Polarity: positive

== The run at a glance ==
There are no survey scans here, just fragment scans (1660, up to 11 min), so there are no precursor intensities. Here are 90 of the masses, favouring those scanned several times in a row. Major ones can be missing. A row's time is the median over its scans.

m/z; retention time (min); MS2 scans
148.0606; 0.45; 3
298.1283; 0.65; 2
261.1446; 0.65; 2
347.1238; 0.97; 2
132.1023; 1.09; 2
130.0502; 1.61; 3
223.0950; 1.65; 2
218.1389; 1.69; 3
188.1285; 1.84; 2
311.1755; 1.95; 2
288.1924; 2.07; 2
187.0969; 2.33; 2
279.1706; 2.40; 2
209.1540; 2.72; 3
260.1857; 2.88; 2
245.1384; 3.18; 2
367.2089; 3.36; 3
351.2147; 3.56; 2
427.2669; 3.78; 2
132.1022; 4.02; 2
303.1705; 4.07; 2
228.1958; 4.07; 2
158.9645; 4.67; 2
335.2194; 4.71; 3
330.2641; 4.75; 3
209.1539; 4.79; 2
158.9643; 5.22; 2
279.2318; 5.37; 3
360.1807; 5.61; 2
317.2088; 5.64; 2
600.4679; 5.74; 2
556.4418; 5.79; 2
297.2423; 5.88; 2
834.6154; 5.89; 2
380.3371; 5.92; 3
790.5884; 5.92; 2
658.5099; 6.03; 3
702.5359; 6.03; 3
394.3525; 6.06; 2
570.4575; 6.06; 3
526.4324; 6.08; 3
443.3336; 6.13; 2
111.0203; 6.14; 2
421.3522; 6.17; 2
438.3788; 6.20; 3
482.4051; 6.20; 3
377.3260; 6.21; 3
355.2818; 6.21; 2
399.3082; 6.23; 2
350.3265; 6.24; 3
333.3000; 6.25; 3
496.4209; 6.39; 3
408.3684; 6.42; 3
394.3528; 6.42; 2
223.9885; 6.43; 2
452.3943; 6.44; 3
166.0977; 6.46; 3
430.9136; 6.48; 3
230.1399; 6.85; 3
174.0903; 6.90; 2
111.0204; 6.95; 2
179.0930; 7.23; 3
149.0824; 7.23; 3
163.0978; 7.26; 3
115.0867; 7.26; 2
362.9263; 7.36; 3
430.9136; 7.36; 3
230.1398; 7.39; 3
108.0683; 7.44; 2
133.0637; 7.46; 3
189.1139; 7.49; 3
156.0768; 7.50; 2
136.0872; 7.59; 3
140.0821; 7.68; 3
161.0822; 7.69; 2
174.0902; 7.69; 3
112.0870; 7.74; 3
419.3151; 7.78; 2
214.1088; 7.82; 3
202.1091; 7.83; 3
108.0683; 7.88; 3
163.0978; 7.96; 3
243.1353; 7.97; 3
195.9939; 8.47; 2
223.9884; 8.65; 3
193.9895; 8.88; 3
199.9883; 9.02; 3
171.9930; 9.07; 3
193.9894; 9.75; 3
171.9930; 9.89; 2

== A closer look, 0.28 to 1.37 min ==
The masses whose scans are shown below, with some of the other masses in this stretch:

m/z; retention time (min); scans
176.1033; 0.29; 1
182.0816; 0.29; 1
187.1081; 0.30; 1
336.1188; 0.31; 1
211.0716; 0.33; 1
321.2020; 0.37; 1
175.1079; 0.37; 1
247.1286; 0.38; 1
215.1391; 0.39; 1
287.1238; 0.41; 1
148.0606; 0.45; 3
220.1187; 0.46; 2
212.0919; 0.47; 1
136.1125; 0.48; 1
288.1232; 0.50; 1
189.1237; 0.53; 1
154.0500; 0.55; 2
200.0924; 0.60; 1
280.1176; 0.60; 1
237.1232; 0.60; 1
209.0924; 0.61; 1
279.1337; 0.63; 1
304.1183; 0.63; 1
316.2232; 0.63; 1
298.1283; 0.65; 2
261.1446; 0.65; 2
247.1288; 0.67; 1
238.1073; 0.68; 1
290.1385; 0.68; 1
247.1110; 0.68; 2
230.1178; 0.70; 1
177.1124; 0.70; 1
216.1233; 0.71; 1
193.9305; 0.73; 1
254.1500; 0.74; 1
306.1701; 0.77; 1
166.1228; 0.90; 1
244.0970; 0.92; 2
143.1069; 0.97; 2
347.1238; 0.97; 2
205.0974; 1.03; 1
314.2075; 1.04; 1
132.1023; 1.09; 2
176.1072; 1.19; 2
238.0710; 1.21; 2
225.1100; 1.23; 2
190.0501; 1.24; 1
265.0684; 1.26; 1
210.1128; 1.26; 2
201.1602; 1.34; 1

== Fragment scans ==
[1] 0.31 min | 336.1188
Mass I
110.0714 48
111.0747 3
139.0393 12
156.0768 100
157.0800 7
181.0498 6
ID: C15H18N3O6+; most likely C15H17N3O6 as [M+H]+. No structure assigned.

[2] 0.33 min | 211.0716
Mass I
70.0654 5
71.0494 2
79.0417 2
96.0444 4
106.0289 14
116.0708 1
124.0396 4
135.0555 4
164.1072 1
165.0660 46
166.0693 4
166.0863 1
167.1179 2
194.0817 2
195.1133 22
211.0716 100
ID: The ion is C9H11N2O4+. Likely class: Pyridines and derivatives. Possibly formed in the source.

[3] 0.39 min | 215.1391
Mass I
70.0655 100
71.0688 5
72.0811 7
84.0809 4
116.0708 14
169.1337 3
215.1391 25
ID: Putatively H-Pro-Val-OH (C10H18N2O3, [M+H]+): C(=O)(NC(C(=O)O)C(C)C)C1CCCN1. Class: Carboxylic acids and derivatives.

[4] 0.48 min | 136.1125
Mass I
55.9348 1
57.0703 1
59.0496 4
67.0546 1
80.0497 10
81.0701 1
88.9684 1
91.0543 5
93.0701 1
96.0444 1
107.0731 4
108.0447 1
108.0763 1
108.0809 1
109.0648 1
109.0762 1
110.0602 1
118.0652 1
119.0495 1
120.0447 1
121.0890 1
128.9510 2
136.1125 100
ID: The ion is C9H14N+.

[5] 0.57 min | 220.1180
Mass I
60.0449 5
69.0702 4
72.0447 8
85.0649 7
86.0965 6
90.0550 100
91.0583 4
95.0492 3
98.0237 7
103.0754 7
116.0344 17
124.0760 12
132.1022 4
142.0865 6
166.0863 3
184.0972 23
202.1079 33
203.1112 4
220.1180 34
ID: Putatively pantothenic acid (C9H17NO5, [M+H]+): CC(C)(CO)C(O)C(=O)NCCC(=O)O. Class: Organic oxygen compounds / Organooxygen compounds.

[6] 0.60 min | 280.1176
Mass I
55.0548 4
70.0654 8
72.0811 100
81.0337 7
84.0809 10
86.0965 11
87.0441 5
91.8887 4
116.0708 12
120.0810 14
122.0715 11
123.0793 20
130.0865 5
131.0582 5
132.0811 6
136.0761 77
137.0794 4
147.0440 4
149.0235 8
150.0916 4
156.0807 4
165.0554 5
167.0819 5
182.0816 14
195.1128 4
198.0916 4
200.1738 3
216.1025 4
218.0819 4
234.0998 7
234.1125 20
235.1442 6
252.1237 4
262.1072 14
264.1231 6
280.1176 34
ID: The ion is C14H18NO5+. Likely class: Carboxylic acids and derivatives.

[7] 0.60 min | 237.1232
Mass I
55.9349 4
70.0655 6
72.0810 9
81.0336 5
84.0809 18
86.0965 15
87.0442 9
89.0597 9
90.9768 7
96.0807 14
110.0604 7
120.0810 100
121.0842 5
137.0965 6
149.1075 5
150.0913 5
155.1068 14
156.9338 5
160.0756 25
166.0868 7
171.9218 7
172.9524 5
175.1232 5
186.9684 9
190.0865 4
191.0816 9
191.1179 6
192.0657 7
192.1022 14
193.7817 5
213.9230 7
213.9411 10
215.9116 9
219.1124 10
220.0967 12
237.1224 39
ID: The ion is C12H17N2O3+.

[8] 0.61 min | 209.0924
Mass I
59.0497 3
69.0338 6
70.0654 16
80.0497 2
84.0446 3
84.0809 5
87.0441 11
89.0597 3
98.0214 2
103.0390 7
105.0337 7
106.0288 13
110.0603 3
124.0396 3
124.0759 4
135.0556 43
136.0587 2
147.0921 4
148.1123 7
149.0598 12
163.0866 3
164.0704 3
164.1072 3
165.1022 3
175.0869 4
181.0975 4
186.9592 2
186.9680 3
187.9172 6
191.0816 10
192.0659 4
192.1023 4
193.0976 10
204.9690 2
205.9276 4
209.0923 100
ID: C10H13N2O3+; most likely C10H12N2O3 as [M+H]+. No structure assigned.
Structure candidates for C10H12N2O3 [M+H]+, most likely first:
- 0.45 2-methyl-3-(pyridine-3-carbonylamino)propanoic acid, CC(CNC(=O)c1cccnc1)C(=O)O
- 0.55 not listed

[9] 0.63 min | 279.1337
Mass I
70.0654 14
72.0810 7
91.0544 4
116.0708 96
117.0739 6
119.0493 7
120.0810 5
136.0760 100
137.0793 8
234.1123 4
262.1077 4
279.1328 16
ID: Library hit: tyrosyl-proline; C14H18N2O4; [M+H]+; NC(Cc1ccc(O)cc1)C(=O)N1CCCC1C(=O)O. (Organic acids and derivatives > Carboxylic acids and derivatives)

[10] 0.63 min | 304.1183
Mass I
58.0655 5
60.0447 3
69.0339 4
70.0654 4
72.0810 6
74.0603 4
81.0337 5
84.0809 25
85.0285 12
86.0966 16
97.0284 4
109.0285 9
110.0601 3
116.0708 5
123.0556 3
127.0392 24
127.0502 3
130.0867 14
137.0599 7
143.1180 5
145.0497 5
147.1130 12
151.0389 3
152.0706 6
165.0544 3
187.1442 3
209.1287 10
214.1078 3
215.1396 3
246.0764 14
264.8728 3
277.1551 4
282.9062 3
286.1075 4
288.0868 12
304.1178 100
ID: Tentative composition C16H18NO5+.
Structure candidates for C16H17NO5 [M+H]+, most likely first:
- 0.39 2-morpholin-4-ylethyl 2-oxochromene-3-carboxylate, O=C(OCCN1CCOCC1)c1cc2ccccc2oc1=O
- 0.61 not listed

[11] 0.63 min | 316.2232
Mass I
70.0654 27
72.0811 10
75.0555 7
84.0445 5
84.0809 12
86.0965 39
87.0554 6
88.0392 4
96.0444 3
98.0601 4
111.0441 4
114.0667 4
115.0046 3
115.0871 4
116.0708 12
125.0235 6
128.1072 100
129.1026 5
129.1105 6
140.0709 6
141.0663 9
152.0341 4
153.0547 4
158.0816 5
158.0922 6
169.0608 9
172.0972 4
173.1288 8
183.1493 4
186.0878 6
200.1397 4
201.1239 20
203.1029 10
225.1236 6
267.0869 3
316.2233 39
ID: C15H30N3O4+; most likely C15H29N3O4 as [M+H]+. No structure assigned.
Structure candidates for C15H29N3O4 [M+H]+, most likely first:
- 0.10 CCCC(=O)NCCCNCCCCNC(=O)CCC(=O)O (in silico)
- 0.05 CC(C)C(=O)NCCCNCCCCNC(=O)CCC(=O)O (in silico)
- 0.85 not listed

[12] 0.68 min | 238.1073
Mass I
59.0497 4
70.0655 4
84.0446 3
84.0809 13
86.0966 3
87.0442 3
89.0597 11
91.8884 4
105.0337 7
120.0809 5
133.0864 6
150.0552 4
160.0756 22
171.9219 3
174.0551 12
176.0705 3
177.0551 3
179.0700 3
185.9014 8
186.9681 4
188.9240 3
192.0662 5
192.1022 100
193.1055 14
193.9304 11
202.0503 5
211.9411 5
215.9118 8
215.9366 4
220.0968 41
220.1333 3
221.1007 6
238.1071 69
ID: C12H16NO4+; most likely C12H15NO4 as [M+H]+. No structure assigned. Likely class: Carboxylic acids and derivatives.

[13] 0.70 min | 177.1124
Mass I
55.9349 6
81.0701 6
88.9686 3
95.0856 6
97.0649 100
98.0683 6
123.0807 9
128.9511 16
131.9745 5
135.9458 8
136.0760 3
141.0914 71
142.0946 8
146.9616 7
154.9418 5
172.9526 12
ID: C8H17O4+; most likely C8H16O4 as [M+H]+. No structure assigned.
Structure candidates for C8H16O4 [M+H]+, most likely first:
- 0.18 CC(O)C1(O)CCC(O)OC1C (in silico)
- 0.04 2,3-Dihydropyrenophorolic acid, CC(O)CCC(O)CCC(=O)O
- 0.78 not listed

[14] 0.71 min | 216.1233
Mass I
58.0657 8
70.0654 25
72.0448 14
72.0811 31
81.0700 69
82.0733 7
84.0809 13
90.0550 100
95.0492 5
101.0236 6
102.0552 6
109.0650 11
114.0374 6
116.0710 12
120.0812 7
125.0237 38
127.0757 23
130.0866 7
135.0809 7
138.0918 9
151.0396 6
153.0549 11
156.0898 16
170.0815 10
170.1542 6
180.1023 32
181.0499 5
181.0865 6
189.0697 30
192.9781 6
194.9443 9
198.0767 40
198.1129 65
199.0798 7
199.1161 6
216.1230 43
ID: C10H18NO4+; most likely C10H17NO4 as [M+H]+. No structure assigned.

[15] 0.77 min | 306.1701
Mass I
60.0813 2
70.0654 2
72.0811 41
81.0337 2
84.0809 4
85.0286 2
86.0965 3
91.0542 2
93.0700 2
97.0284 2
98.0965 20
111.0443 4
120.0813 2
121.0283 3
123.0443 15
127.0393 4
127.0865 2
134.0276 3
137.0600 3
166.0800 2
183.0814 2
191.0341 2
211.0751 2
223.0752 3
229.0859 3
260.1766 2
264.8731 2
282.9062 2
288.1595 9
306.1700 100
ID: Tentative composition C17H24NO4+.

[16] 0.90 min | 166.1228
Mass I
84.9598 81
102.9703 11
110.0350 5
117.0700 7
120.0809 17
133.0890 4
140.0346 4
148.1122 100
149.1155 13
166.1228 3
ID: The ion is C10H16NO+. Likely class: Benzene and substituted derivatives.

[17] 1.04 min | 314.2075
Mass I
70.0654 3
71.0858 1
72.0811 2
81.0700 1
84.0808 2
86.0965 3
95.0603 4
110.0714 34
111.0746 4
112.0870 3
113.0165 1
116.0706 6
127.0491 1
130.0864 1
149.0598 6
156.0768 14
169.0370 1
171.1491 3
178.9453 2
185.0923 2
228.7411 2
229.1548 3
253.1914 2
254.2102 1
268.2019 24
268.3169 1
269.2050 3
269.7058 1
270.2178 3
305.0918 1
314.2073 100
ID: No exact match. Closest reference: a known compound, CCCCCCCCC(=O)NC(Cc1c[nH]cn1)C(=O)O ([M+H]+ 296.1969), shifted by +18.0106 (+H2O). That gives C15H28N3O4+. The link is tentative.

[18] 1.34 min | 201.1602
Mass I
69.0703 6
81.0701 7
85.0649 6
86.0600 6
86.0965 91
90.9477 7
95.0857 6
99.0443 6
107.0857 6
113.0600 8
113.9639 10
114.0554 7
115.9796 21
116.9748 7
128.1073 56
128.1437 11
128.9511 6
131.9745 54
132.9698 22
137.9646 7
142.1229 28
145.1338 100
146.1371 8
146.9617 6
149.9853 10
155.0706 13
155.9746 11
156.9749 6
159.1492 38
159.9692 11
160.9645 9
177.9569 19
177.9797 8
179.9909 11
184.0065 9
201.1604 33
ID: C10H21N2O2+; most likely C10H20N2O2 as [M+H]+. No structure assigned. Likely class: Carboxylic acids and derivatives.
Structure candidates for C10H20N2O2 [M+H]+, most likely first:
- 0.15 CCC(=O)NCCCCCNC(C)=O (in silico)
- 0.85 not listed

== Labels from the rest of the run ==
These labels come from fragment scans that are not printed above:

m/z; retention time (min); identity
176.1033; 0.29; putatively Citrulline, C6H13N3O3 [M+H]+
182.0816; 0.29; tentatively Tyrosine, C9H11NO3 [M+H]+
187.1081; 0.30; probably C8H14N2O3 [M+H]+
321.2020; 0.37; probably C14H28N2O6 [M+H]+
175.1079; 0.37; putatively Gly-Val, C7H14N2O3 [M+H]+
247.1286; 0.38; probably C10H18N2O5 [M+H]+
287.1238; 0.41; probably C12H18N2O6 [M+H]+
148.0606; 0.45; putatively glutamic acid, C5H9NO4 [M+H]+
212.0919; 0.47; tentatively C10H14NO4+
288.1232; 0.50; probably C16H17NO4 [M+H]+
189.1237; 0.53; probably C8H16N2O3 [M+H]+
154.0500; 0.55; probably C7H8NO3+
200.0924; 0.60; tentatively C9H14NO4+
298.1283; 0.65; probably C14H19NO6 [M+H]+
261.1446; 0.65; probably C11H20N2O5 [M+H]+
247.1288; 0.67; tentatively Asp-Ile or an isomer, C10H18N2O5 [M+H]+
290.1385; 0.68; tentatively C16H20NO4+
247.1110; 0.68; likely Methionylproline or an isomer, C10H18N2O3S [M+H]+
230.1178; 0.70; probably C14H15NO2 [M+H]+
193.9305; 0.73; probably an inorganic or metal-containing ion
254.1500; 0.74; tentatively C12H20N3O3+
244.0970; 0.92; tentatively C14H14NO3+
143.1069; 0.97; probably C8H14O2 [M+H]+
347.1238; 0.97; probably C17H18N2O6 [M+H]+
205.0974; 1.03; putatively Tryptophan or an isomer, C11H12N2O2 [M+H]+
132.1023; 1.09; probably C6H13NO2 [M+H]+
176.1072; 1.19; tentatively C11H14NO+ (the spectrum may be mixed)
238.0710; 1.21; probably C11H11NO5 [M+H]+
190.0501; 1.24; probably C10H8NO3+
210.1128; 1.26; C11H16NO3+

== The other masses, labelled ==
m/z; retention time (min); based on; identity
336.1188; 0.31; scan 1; probably C15H17N3O6 [M+H]+
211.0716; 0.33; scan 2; C9H11N2O4+
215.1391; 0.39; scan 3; putatively H-Pro-Val-OH, C10H18N2O3 [M+H]+
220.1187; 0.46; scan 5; putatively pantothenic acid, C9H17NO5 [M+H]+
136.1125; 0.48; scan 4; C9H14N+
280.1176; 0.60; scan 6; C14H18NO5+
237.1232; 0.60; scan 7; C12H17N2O3+
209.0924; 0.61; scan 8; probably C10H12N2O3 [M+H]+
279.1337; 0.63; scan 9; putatively tyrosyl-proline, C14H18N2O4 [M+H]+
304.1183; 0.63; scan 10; tentatively C16H18NO5+
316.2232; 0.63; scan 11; probably C15H29N3O4 [M+H]+
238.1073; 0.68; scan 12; probably C12H15NO4 [M+H]+
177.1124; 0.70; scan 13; probably C8H16O4 [M+H]+
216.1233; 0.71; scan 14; probably C10H17NO4 [M+H]+
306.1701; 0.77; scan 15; tentatively C17H24NO4+
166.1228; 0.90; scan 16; C10H16NO+
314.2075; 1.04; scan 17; C15H28N3O4+
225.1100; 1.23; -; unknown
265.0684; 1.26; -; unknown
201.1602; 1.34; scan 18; probably C10H20N2O2 [M+H]+